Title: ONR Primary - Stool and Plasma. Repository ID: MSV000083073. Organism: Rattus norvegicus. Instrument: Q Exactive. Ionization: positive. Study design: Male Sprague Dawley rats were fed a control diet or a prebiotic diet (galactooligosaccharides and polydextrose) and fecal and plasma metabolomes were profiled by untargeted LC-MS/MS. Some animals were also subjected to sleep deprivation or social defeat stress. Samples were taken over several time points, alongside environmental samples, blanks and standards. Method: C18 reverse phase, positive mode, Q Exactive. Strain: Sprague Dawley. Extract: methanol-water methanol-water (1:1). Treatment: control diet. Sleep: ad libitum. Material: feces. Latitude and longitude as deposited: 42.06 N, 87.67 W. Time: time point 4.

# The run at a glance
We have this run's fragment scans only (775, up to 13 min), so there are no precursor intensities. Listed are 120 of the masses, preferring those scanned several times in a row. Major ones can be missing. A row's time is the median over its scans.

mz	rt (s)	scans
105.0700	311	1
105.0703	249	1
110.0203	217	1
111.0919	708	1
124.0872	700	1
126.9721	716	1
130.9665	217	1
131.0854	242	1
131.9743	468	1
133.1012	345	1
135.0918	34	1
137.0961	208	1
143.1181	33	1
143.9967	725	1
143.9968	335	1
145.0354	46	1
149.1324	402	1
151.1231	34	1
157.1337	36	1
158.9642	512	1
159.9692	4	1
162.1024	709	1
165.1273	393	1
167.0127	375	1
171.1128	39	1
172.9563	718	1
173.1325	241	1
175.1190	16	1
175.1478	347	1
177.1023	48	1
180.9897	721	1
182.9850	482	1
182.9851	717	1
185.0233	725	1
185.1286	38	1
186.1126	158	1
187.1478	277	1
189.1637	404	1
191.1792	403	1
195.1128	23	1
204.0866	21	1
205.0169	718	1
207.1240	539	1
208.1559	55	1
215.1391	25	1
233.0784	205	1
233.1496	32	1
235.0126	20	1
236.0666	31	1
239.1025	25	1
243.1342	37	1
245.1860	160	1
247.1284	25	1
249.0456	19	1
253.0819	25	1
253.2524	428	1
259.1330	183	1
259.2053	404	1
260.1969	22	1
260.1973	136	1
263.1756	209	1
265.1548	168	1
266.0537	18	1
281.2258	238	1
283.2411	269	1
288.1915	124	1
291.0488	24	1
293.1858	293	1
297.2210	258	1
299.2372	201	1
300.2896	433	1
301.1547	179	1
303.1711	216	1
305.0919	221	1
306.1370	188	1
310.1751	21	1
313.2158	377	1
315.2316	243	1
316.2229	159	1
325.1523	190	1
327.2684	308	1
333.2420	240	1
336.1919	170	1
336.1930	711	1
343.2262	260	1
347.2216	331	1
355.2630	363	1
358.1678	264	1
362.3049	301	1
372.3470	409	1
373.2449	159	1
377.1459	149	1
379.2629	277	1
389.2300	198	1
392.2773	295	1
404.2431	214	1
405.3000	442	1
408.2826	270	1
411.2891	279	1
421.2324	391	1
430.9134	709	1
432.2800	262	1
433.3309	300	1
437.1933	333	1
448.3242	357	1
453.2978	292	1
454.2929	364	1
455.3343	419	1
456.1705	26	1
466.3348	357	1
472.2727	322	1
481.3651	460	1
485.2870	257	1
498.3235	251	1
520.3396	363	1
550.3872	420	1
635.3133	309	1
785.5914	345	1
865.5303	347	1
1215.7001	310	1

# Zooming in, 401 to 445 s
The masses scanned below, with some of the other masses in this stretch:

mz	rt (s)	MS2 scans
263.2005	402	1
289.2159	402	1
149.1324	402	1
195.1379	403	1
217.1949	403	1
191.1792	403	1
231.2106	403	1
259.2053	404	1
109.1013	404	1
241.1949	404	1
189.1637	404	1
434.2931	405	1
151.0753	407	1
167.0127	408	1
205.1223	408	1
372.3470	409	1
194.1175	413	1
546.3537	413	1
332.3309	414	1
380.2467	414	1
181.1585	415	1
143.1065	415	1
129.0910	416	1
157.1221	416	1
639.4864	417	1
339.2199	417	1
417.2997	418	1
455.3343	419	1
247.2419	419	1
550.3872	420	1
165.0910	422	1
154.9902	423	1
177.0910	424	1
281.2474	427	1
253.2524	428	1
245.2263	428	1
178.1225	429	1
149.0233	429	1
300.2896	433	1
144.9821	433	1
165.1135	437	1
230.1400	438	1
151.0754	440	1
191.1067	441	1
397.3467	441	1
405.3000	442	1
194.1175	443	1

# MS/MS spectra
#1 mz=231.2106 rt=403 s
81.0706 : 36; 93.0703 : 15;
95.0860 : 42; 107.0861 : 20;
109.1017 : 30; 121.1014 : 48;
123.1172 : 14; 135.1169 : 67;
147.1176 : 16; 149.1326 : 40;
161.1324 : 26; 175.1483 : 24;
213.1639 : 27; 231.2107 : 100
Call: The ion is C17H27+. (p = 1.00).
Candidates for C17H28O [M+H-H2O]+, with the chance of each: OC1(C2CCC3CCCCC3C2)C2CCCCC21 (0.11) | 8-(cyclohepten-1-yl)spiro[4.5]decan-8-ol, OC1(C2=CCCCCC2)CCC2(CCCC2)CC1 (0.05) | di(cycloocten-1-yl)methanol, OC(C1=CCCCCCC1)C1=CCCCCCC1 (0.04) | not listed (0.80)
Peak assignments: 231.2107 C17H27+ (precursor) | 175.1483 C13H19+ (loss of C4H8) | 161.1324 C12H17+ (loss of C5H10) | 149.1326 C11H17+ (loss of C6H10) | 147.1176 C11H15+ (loss of C6H12) | 135.1169 C10H15+ (loss of C7H12) | 123.1172 C9H15+ | 121.1014 C9H13+ | 109.1017 C8H13+ | 107.0861 C8H11+ | 95.0860 C7H11+ | 93.0703 C7H9+ | 81.0706 C6H9+

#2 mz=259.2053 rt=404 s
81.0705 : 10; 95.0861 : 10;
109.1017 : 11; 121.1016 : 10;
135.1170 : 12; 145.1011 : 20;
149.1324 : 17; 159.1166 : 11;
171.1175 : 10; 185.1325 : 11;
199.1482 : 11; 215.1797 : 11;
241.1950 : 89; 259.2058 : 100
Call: The ion is C18H27O+. (p = 1.00).
Peak assignments: 259.2058 C18H27O+ (precursor) | 241.1950 C18H25+ (loss of H2O) | 215.1797 C16H23+ (loss of C2H4O) | 199.1482 C15H19+ (loss of C3H8O) | 185.1325 C14H17+ (loss of C4H10O) | 171.1175 C13H15+ (loss of C5H12O) | 159.1166 C12H15+ | 149.1324 C11H17+ | 145.1011 C11H13+ | 135.1170 C10H15+ | 121.1016 C9H13+ | 109.1017 C8H13+ | 95.0861 C7H11+ | 81.0705 C6H9+

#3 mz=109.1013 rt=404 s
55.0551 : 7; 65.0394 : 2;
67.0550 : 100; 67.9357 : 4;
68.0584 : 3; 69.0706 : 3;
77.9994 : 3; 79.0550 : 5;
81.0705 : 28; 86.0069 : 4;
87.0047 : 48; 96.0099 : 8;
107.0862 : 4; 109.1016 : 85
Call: The ion is C8H13+. (p = 1.00).
Peak assignments: 109.1016 C8H13+ (precursor) | 81.0705 C6H9+ (loss of C2H4) | 79.0550 C6H7+ (loss of C2H6) | 67.0550 C5H7+ (loss of C3H6) | 55.0551 C4H7+ (loss of C4H6)

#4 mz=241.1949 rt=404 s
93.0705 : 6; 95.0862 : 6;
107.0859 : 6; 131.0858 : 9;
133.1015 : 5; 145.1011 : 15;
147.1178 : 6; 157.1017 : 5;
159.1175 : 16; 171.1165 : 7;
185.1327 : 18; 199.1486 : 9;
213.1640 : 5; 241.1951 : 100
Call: The ion is C18H25+. (p = 1.00).
Peak assignments: 241.1951 C18H25+ (precursor) | 213.1640 C16H21+ (loss of C2H4) | 199.1486 C15H19+ (loss of C3H6) | 185.1327 C14H17+ (loss of C4H8) | 171.1165 C13H15+ (loss of C5H10) | 159.1175 C12H15+ (loss of C6H10) | 157.1017 C12H13+ (loss of C6H12) | 147.1178 C11H15+ (loss of C7H10) | 145.1011 C11H13+ (loss of C7H12) | 133.1015 C10H13+ | 131.0858 C10H11+ | 107.0859 C8H11+ | 95.0862 C7H11+ | 93.0705 C7H9+

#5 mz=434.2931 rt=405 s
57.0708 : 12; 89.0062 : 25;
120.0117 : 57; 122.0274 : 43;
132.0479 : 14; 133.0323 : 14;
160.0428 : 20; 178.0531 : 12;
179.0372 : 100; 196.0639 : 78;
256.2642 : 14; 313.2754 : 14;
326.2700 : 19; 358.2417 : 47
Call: Likely formula C22H43NO5S ([M+H]+, ion C22H44NO5S+). (p = 0.98). Class: Carboxylic acids and derivatives.
Candidates for C22H43NO5S [M+H]+, with the chance of each: CCCCCCCCCCCCCCCC(=O)NC(CSCC(O)CO)C(=O)O (0.50) | CCCCCCCCCCCCCCCC(=O)NC(CSC(CO)CO)C(=O)O (0.09) | not listed (0.41)
Peak assignments: 358.2417 C19H36NO3S+ (loss of C3H8O2) | 326.2700 C19H36NO3+ | 313.2754 C19H37O3+ | 256.2642 C16H34NO+ | 196.0639 C6H14NO4S+ | 179.0372 C6H11O4S+ | 178.0531 C6H12NO3S+ | 160.0428 C6H10NO2S+ | 133.0323 C5H9O2S+ | 132.0479 C5H10NOS+ | 122.0274 C3H8NO2S+ | 120.0117 C3H6NO2S+ | 89.0062 C3H5OS+ | 57.0708 C4H9+

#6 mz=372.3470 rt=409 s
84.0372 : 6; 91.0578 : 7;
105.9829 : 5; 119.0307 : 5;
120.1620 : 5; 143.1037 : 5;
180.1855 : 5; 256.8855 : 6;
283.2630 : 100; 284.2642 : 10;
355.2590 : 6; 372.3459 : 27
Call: The ion is C22H46NO3+. A better scan would help confirm this. (p = 0.95).
Peak assignments: 372.3459 C22H46NO3+ (precursor) | 283.2630 C18H35O2+ (loss of C4H11NO)

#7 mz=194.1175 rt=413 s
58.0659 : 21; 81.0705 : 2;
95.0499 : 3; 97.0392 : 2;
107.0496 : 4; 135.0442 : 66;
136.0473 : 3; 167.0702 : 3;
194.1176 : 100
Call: Tentatively (4-carboxyphenyl)methyl-trimethylazanium, C[N+](C)(C)Cc1ccc(C(=O)O)cc1 (C11H16NO2, [M]+). (p = 0.57).
Candidates for C11H16NO2 [M]+, with the chance of each: (4-carboxyphenyl)methyl-trimethylazanium, C[N+](C)(C)Cc1ccc(C(=O)O)cc1 (0.57) | (3-carboxyphenyl)methyl-trimethylazanium, C[N+](C)(C)Cc1cccc(C(=O)O)c1 (0.06) | not listed (0.37)
Peak assignments: 194.1176 C11H16NO2+ (precursor) | 135.0442 C8H7O2+ (loss of C3H9N) | 107.0496 C7H7O+ (loss of C4H9NO) | 58.0659 C3H8N+

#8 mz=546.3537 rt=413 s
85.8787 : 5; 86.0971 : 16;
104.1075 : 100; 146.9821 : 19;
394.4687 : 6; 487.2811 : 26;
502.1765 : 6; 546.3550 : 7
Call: Tentatively the lipid LPC 18:0 (C26H54NO7P, [M+Na]+). (p = 0.62).
Peak assignments: 546.3550 C26H54NNaO7P+ (precursor) | 487.2811 C23H45NaO7P+ (loss of C3H9N) | 146.9821 C2H5NaO4P+ | 104.1075 C5H14NO+ | 86.0971 C5H12N+

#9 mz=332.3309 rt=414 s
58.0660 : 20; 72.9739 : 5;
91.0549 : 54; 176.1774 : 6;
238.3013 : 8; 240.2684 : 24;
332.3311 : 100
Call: [M]+ of C23H42N: Benzyl-dimethyl-tetradecylammonium, CCCCCCCCCCCCCC[N+](C)(C)Cc1ccccc1, or an isomer much like it. (p = 0.95). Class: Benzene and substituted derivatives.
Peak assignments: 332.3311 C23H42N+ (precursor) | 240.2684 C16H34N+ (loss of C7H8) | 91.0549 C7H7+ | 58.0660 C3H8N+

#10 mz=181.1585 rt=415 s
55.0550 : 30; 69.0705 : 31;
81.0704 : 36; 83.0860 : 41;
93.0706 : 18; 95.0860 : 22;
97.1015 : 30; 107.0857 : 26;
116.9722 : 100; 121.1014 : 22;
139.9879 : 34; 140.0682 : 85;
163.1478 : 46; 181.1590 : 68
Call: The ion is C12H21O+. (p = 1.00).
Peak assignments: 181.1590 C12H21O+ (precursor) | 163.1478 C12H19+ (loss of H2O) | 121.1014 C9H13+ (loss of C3H8O) | 107.0857 C8H11+ (loss of C4H10O) | 97.1015 C7H13+ (loss of C5H8O) | 95.0860 C7H11+ (loss of C5H10O) | 93.0706 C7H9+ (loss of C5H12O) | 83.0860 C6H11+ (loss of C6H10O) | 81.0704 C6H9+ | 69.0705 C5H9+ | 55.0550 C4H7+

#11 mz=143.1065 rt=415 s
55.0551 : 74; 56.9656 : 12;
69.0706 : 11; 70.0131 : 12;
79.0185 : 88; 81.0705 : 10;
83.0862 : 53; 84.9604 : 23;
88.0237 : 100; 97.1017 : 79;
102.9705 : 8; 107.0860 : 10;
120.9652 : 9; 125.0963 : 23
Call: Likely formula C8H14O2 ([M+H]+, ion C8H15O2+). (p = 0.84).
Peak assignments: 125.0963 C8H13O+ (loss of H2O) | 107.0860 C8H11+ (loss of 2 H2O) | 97.1017 C7H13+ (loss of CH2O2) | 83.0862 C6H11+ (loss of C2H4O2) | 81.0705 C6H9+ (loss of C2H6O2) | 69.0706 C5H9+ (loss of C3H6O2) | 55.0551 C4H7+ (loss of C4H8O2)

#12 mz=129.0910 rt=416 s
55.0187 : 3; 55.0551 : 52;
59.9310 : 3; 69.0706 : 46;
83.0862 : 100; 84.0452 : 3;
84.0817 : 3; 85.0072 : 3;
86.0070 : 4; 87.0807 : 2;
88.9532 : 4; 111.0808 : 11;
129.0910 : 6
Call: Likely formula C7H12O2 ([M+H]+, ion C7H13O2+). (p = 0.94). Class: Lactones.
Candidates for C7H12O2 [M+H]+, with the chance of each: CCC1CCCC(=O)O1 (0.04) | 4-butan-2-yloxetan-2-one, CCC(C)C1CC(=O)O1 (0.04) | CC1CCC(=O)OC1C (0.04) | not listed (0.88)
Peak assignments: 129.0910 C7H13O2+ (precursor) | 111.0808 C7H11O+ (loss of H2O) | 83.0862 C6H11+ (loss of CH2O2) | 69.0706 C5H9+ (loss of C2H4O2) | 55.0551 C4H7+ (loss of C3H6O2)

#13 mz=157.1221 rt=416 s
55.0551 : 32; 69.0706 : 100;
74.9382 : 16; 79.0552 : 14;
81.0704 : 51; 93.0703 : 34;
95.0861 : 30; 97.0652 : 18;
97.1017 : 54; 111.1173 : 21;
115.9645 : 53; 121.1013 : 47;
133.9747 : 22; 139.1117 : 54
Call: Likely formula C9H16O2 ([M+H]+, ion C9H17O2+). (p = 0.90).
Candidates for C9H16O2 [M+H]+, with the chance of each: Delta-nonalactone, CCCCC1CCCC(=O)O1 (0.10) | Allyl hexanoate, C=CCOC(=O)CCCCC (0.08) | Hept-trans-2-en-1-yl acetate, CCCCC=CCOC(C)=O (0.06) | 8-ethyloxocan-2-one, CCC1CCCCCC(=O)O1 (0.06) | -Nonanolactone, CCCCCC1CCC(=O)O1 (0.05) | not listed (0.65)
Peak assignments: 139.1117 C9H15O+ (loss of H2O) | 121.1013 C9H13+ (loss of 2 H2O) | 111.1173 C8H15+ (loss of CH2O2) | 97.1017 C7H13+ (loss of C2H4O2) | 97.0652 C6H9O+ (loss of C3H8O) | 95.0861 C7H11+ (loss of C2H6O2) | 93.0703 C7H9+ | 81.0704 C6H9+ (loss of C3H8O2) | 79.0552 C6H7+ | 69.0706 C5H9+ (loss of C4H8O2) | 55.0551 C4H7+

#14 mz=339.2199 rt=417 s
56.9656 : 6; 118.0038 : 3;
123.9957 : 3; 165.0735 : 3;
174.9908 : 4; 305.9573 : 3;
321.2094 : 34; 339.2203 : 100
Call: Ranked ion formulas (unconfirmed): C16H35O5S+, score 0.14. Neutral losses: H2O to 321.2094.

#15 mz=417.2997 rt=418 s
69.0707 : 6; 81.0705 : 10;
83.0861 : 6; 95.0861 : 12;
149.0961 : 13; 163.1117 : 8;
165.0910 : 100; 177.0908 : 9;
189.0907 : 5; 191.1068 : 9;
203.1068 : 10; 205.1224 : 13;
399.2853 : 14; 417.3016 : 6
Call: The ion is C26H41O4+. (p = 1.00). Class: Prenol lipids.
Peak assignments: 417.3016 C26H41O4+ (precursor) | 205.1224 C13H17O2+ | 203.1068 C13H15O2+ | 191.1068 C12H15O2+ | 189.0907 C12H13O2+ | 177.0908 C11H13O2+ | 165.0910 C10H13O2+ | 163.1117 C11H15O+ | 149.0961 C10H13O+ | 95.0861 C7H11+ | 83.0861 C6H11+ | 81.0705 C6H9+ | 69.0707 C5H9+

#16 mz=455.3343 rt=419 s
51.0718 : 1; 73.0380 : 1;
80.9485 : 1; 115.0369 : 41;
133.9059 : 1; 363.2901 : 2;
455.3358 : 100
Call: Tentative composition C24H48NaO6+. (p = 0.88).
Peak assignments: 455.3358 C24H48NaO6+ (precursor) | 363.2901 C23H39O3+ | 115.0369 C3H8NaO3+

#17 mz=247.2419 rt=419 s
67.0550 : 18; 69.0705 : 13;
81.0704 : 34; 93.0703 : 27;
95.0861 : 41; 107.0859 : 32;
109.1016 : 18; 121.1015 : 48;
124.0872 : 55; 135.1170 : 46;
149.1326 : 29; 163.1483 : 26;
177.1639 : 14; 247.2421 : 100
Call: The ion is C18H31+. (p = 1.00).
Peak assignments: 247.2421 C18H31+ (precursor) | 177.1639 C13H21+ (loss of C5H10) | 163.1483 C12H19+ (loss of C6H12) | 149.1326 C11H17+ (loss of C7H14) | 135.1170 C10H15+ | 121.1015 C9H13+ | 109.1016 C8H13+ | 107.0859 C8H11+ | 95.0861 C7H11+ | 93.0703 C7H9+ | 81.0704 C6H9+ | 69.0705 C5H9+ | 67.0550 C5H7+

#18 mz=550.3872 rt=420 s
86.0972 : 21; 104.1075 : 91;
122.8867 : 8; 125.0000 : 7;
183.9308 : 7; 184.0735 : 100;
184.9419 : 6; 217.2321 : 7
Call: LPC 20:1, C28H56NO7P, [M+H]+; lysophosphatidylcholine by its class-specific fragments.
Peak assignments: 184.0735 C5H15NO4P+ | 125.0000 C2H6O4P+ | 104.1075 C5H14NO+ | 86.0972 C5H12N+

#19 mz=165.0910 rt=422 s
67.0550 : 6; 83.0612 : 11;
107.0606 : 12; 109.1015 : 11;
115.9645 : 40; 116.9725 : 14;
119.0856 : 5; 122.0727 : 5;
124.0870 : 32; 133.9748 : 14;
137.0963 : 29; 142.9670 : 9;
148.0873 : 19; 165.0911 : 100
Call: Tentative composition C10H13O2+.

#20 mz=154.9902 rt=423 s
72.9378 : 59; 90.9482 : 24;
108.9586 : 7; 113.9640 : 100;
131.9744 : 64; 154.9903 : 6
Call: Likely inorganic or metal-containing ion. (p = 0.80)

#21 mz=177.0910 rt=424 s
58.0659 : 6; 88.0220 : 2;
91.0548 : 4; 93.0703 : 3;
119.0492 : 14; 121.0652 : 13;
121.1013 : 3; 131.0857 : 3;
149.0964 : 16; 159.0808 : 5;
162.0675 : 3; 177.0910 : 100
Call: Likely formula C11H12O2 ([M+H]+, ion C11H13O2+). (p = 0.72).
Peak assignments: 177.0910 C11H13O2+ (precursor) | 162.0675 C10H10O2+• | 159.0808 C11H11O+ (loss of H2O) | 149.0964 C10H13O+ (loss of CO) | 131.0857 C10H11+ (loss of CH2O2) | 121.1013 C9H13+ (loss of C2O2) | 121.0652 C8H9O+ (loss of C3H4O) | 119.0492 C8H7O+ (loss of C3H6O) | 93.0703 C7H9+ (loss of C4H4O2) | 91.0548 C7H7+ (loss of C4H6O2)

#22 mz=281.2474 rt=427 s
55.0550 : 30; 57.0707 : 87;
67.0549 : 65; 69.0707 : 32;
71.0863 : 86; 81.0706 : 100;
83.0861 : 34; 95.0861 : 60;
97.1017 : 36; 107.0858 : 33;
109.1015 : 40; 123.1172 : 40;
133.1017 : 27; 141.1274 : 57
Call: The ion is C18H33O2+. (p = 1.00). Class: Fatty Acyls.
Peak assignments: 141.1274 C9H17O+ | 133.1017 C10H13+ | 123.1172 C9H15+ | 109.1015 C8H13+ | 107.0858 C8H11+ | 97.1017 C7H13+ | 95.0861 C7H11+ | 83.0861 C6H11+ | 81.0706 C6H9+ | 71.0863 C5H11+ | 69.0707 C5H9+ | 67.0549 C5H7+ | 57.0707 C4H9+ | 55.0550 C4H7+

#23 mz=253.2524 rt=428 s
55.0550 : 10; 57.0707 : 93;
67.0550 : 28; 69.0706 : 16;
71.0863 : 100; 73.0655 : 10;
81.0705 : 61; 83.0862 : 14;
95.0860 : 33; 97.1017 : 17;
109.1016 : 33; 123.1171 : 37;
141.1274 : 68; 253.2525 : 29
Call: The ion is C17H33O+. (p = 1.00). Class: Fatty Acyls.
Peak assignments: 253.2525 C17H33O+ (precursor) | 141.1274 C9H17O+ | 123.1171 C9H15+ | 109.1016 C8H13+ | 97.1017 C7H13+ | 95.0860 C7H11+ | 83.0862 C6H11+ | 81.0705 C6H9+ | 73.0655 C4H9O+ | 71.0863 C5H11+ | 69.0706 C5H9+ | 67.0550 C5H7+ | 57.0707 C4H9+ | 55.0550 C4H7+

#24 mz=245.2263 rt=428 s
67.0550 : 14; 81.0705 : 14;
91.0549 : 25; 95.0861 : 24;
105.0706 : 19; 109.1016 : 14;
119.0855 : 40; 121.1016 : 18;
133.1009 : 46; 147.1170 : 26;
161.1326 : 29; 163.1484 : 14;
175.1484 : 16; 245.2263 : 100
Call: The ion is C18H29+. (p = 1.00).
Peak assignments: 245.2263 C18H29+ (precursor) | 175.1484 C13H19+ (loss of C5H10) | 163.1484 C12H19+ (loss of C6H10) | 161.1326 C12H17+ (loss of C6H12) | 147.1170 C11H15+ (loss of C7H14) | 133.1009 C10H13+ | 121.1016 C9H13+ | 119.0855 C9H11+ | 109.1016 C8H13+ | 105.0706 C8H9+ | 95.0861 C7H11+ | 91.0549 C7H7+ | 81.0705 C6H9+ | 67.0550 C5H7+

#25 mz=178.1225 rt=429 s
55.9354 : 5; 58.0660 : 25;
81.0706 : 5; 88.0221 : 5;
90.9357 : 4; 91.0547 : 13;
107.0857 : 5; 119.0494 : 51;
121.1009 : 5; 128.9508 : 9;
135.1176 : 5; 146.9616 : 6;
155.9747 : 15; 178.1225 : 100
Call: Likely formula C11H16NO ([M]+, ion C11H16NO+). (p = 0.87).
Candidates for C11H16NO [M]+, with the chance of each: (2-formylphenyl)methyl-trimethylazanium, C[N+](C)(C)Cc1ccccc1C=O (0.35) | trimethyl(phenacyl)azanium, C[N+](C)(C)CC(=O)c1ccccc1 (0.14) | (3-formylphenyl)methyl-trimethylazanium, C[N+](C)(C)Cc1cccc(C=O)c1 (0.12) | (4-formylphenyl)methyl-trimethylazanium, C[N+](C)(C)Cc1ccc(C=O)cc1 (0.10) | not listed (0.29)
Peak assignments: 178.1225 C11H16NO+ (precursor) | 135.1176 C10H15+ (loss of HNCO) | 121.1009 C9H13+ (loss of C2H3NO) | 119.0494 C8H7O+ (loss of C3H9N) | 107.0857 C8H11+ (loss of C3H5NO) | 91.0547 C7H7+ (loss of C4H9NO) | 81.0706 C6H9+ (loss of C5H7NO) | 58.0660 C3H8N+

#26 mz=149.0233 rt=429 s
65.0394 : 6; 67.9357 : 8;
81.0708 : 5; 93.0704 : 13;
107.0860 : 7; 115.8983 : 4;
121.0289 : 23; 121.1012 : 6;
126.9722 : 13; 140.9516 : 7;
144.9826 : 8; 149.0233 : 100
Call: Tentative composition C8H5O3+.

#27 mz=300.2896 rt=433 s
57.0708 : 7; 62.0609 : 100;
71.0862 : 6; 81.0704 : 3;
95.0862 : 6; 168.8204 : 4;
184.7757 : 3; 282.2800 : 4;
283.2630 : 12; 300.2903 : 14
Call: Palmitoylethanolamide, C18H37NO2, [M+H]+, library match (level 2). SMILES CCCCCCCCCCCCCCCC(=O)NCCO Chain, branch and double-bond positions are not determined. Class: Carboximidic acids and derivatives.
Peak assignments: 300.2903 C18H38NO2+ (precursor) | 283.2630 C18H35O2+ (loss of NH3) | 282.2800 C18H36NO+ (loss of H2O) | 95.0862 C7H11+ | 81.0704 C6H9+ | 71.0862 C5H11+ | 62.0609 C2H8NO+ | 57.0708 C4H9+

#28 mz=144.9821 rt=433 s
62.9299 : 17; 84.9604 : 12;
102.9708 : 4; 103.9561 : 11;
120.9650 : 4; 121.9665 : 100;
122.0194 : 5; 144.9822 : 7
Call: Likely inorganic or metal-containing ion. (p = 0.80)

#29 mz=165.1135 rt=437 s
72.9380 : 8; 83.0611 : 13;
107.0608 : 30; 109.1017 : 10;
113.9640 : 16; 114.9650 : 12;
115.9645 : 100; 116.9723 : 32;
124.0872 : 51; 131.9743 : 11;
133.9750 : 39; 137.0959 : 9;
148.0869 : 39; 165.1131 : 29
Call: Tentative composition C8H13N4+.

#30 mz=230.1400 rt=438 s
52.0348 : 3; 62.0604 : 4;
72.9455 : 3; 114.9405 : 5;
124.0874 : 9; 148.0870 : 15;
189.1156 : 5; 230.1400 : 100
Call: The ion is C12H16N5+. A better scan would help confirm this. (p = 0.98).
Peak assignments: 230.1400 C12H16N5+ (precursor) | 148.0870 C8H10N3+ (loss of C4H6N2) | 124.0874 C6H10N3+

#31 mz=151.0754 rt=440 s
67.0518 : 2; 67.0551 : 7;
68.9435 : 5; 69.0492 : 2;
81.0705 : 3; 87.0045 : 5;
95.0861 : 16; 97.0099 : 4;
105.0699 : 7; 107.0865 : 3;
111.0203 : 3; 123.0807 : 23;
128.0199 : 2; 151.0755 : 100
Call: The ion is C9H11O2+. (p = 0.99).
Peak assignments: 151.0755 C9H11O2+ (precursor) | 123.0807 C8H11O+ (loss of CO) | 107.0865 C8H11+ (loss of CO2) | 105.0699 C8H9+ (loss of CH2O2) | 95.0861 C7H11+ (loss of C2O2) | 81.0705 C6H9+ (loss of C3H2O2) | 67.0551 C5H7+ (loss of C4H4O2)

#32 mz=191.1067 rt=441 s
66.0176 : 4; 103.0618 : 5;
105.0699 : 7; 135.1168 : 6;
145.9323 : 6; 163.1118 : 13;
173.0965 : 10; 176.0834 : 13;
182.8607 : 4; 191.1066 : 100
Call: The ion is C12H15O2+. (p = 1.00).
Peak assignments: 191.1066 C12H15O2+ (precursor) | 176.0834 C11H12O2+• | 173.0965 C12H13O+ (loss of H2O) | 163.1118 C11H15O+ (loss of CO) | 135.1168 C10H15+ (loss of C2O2) | 105.0699 C8H9+ (loss of C4H6O2)

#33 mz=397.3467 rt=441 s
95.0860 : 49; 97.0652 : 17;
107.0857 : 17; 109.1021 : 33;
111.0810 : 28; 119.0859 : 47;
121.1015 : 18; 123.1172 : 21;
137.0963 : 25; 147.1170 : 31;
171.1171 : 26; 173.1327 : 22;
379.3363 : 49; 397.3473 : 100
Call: The ion is C28H45O+. (p = 1.00). Class: Steroids and steroid derivatives.
Peak assignments: 397.3473 C28H45O+ (precursor) | 379.3363 C28H43+ (loss of H2O) | 173.1327 C13H17+ | 171.1171 C13H15+ | 147.1170 C11H15+ | 137.0963 C9H13O+ | 123.1172 C9H15+ | 121.1015 C9H13+ | 119.0859 C9H11+ | 111.0810 C7H11O+ | 109.1021 C8H13+ | 107.0857 C8H11+ | 97.0652 C6H9O+ | 95.0860 C7H11+

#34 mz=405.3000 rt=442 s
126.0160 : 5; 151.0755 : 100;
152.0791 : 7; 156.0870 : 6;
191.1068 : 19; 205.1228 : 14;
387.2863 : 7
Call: [M+H]+ of C25H40O4; probably 11'-Carboxy-gamma-chromanol, Cc1c(O)cc2c(c1C)OC(C)(CCCC(C)CCCC(C)CCC(=O)O)CC2 or a near isomer. (p = 0.71). Class: Prenol lipids.
Peak assignments: 205.1228 C13H17O2+ | 191.1068 C12H15O2+ | 151.0755 C9H11O2+

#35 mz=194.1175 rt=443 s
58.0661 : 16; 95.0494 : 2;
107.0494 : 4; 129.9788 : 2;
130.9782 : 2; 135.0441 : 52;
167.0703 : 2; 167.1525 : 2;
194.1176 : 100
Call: Tentatively (4-carboxyphenyl)methyl-trimethylazanium, C[N+](C)(C)Cc1ccc(C(=O)O)cc1 (C11H16NO2, [M]+). (p = 0.58).
Candidates for C11H16NO2 [M]+, with the chance of each: (4-carboxyphenyl)methyl-trimethylazanium, C[N+](C)(C)Cc1ccc(C(=O)O)cc1 (0.58) | (3-carboxyphenyl)methyl-trimethylazanium, C[N+](C)(C)Cc1cccc(C(=O)O)c1 (0.06) | not listed (0.36)
Peak assignments: 194.1176 C11H16NO2+ (precursor) | 135.0441 C8H7O2+ (loss of C3H9N) | 107.0494 C7H7O+ (loss of C4H9NO) | 58.0661 C3H8N+

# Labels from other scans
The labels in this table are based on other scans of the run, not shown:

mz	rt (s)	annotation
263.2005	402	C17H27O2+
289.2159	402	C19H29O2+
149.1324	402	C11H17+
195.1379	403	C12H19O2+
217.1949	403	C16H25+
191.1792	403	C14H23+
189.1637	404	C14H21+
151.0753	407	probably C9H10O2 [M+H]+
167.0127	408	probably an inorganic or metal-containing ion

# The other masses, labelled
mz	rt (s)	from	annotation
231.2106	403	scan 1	C17H27+
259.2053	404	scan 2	C18H27O+
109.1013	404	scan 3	C8H13+
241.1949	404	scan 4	C18H25+
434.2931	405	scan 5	probably C22H43NO5S [M+H]+
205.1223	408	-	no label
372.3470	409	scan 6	probably C22H46NO3+
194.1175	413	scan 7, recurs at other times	tentatively (4-carboxyphenyl)methyl-trimethylazanium, C11H16NO2 [M]+, usually a lab contaminant (perhaps background, or a peak's tail)
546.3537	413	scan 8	tentatively LPC 18:0, C26H54NO7P [M+Na]+
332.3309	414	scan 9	Benzyl-dimethyl-tetradecylammonium or an isomer, C23H42N [M]+, usually a lab contaminant
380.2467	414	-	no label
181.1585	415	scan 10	C12H21O+
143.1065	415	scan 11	probably C8H14O2 [M+H]+
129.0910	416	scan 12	probably C7H12O2 [M+H]+
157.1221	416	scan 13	probably C9H16O2 [M+H]+
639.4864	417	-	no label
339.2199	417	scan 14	no label
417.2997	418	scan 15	C26H41O4+
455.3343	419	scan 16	tentatively C24H48NaO6+
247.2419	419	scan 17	C18H31+
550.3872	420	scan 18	LPC 20:1, C28H56NO7P [M+H]+
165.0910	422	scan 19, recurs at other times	tentatively C10H13O2+ (perhaps background, or a peak's tail)
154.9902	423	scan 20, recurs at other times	probably an inorganic or metal-containing ion (perhaps background, or a peak's tail)
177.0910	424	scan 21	probably C11H12O2 [M+H]+
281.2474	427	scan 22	C18H33O2+
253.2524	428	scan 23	C17H33O+
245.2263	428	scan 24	C18H29+
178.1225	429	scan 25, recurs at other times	probably C11H16NO [M]+ (perhaps background, or a peak's tail)
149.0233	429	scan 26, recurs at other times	tentatively C8H5O3+ (perhaps background, or a peak's tail)
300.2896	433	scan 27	putatively Palmitoylethanolamide or an isomer, C18H37NO2 [M+H]+
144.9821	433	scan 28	probably an inorganic or metal-containing ion
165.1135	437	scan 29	tentatively C8H13N4+
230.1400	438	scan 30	probably C12H16N5+
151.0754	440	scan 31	C9H11O2+
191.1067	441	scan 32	C12H15O2+
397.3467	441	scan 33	C28H45O+
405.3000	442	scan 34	likely 11'-Carboxy-gamma-chromanol or an isomer, C25H40O4 [M+H]+
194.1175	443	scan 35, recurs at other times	tentatively (4-carboxyphenyl)methyl-trimethylazanium, C11H16NO2 [M]+, usually a lab contaminant (perhaps background, or a peak's tail)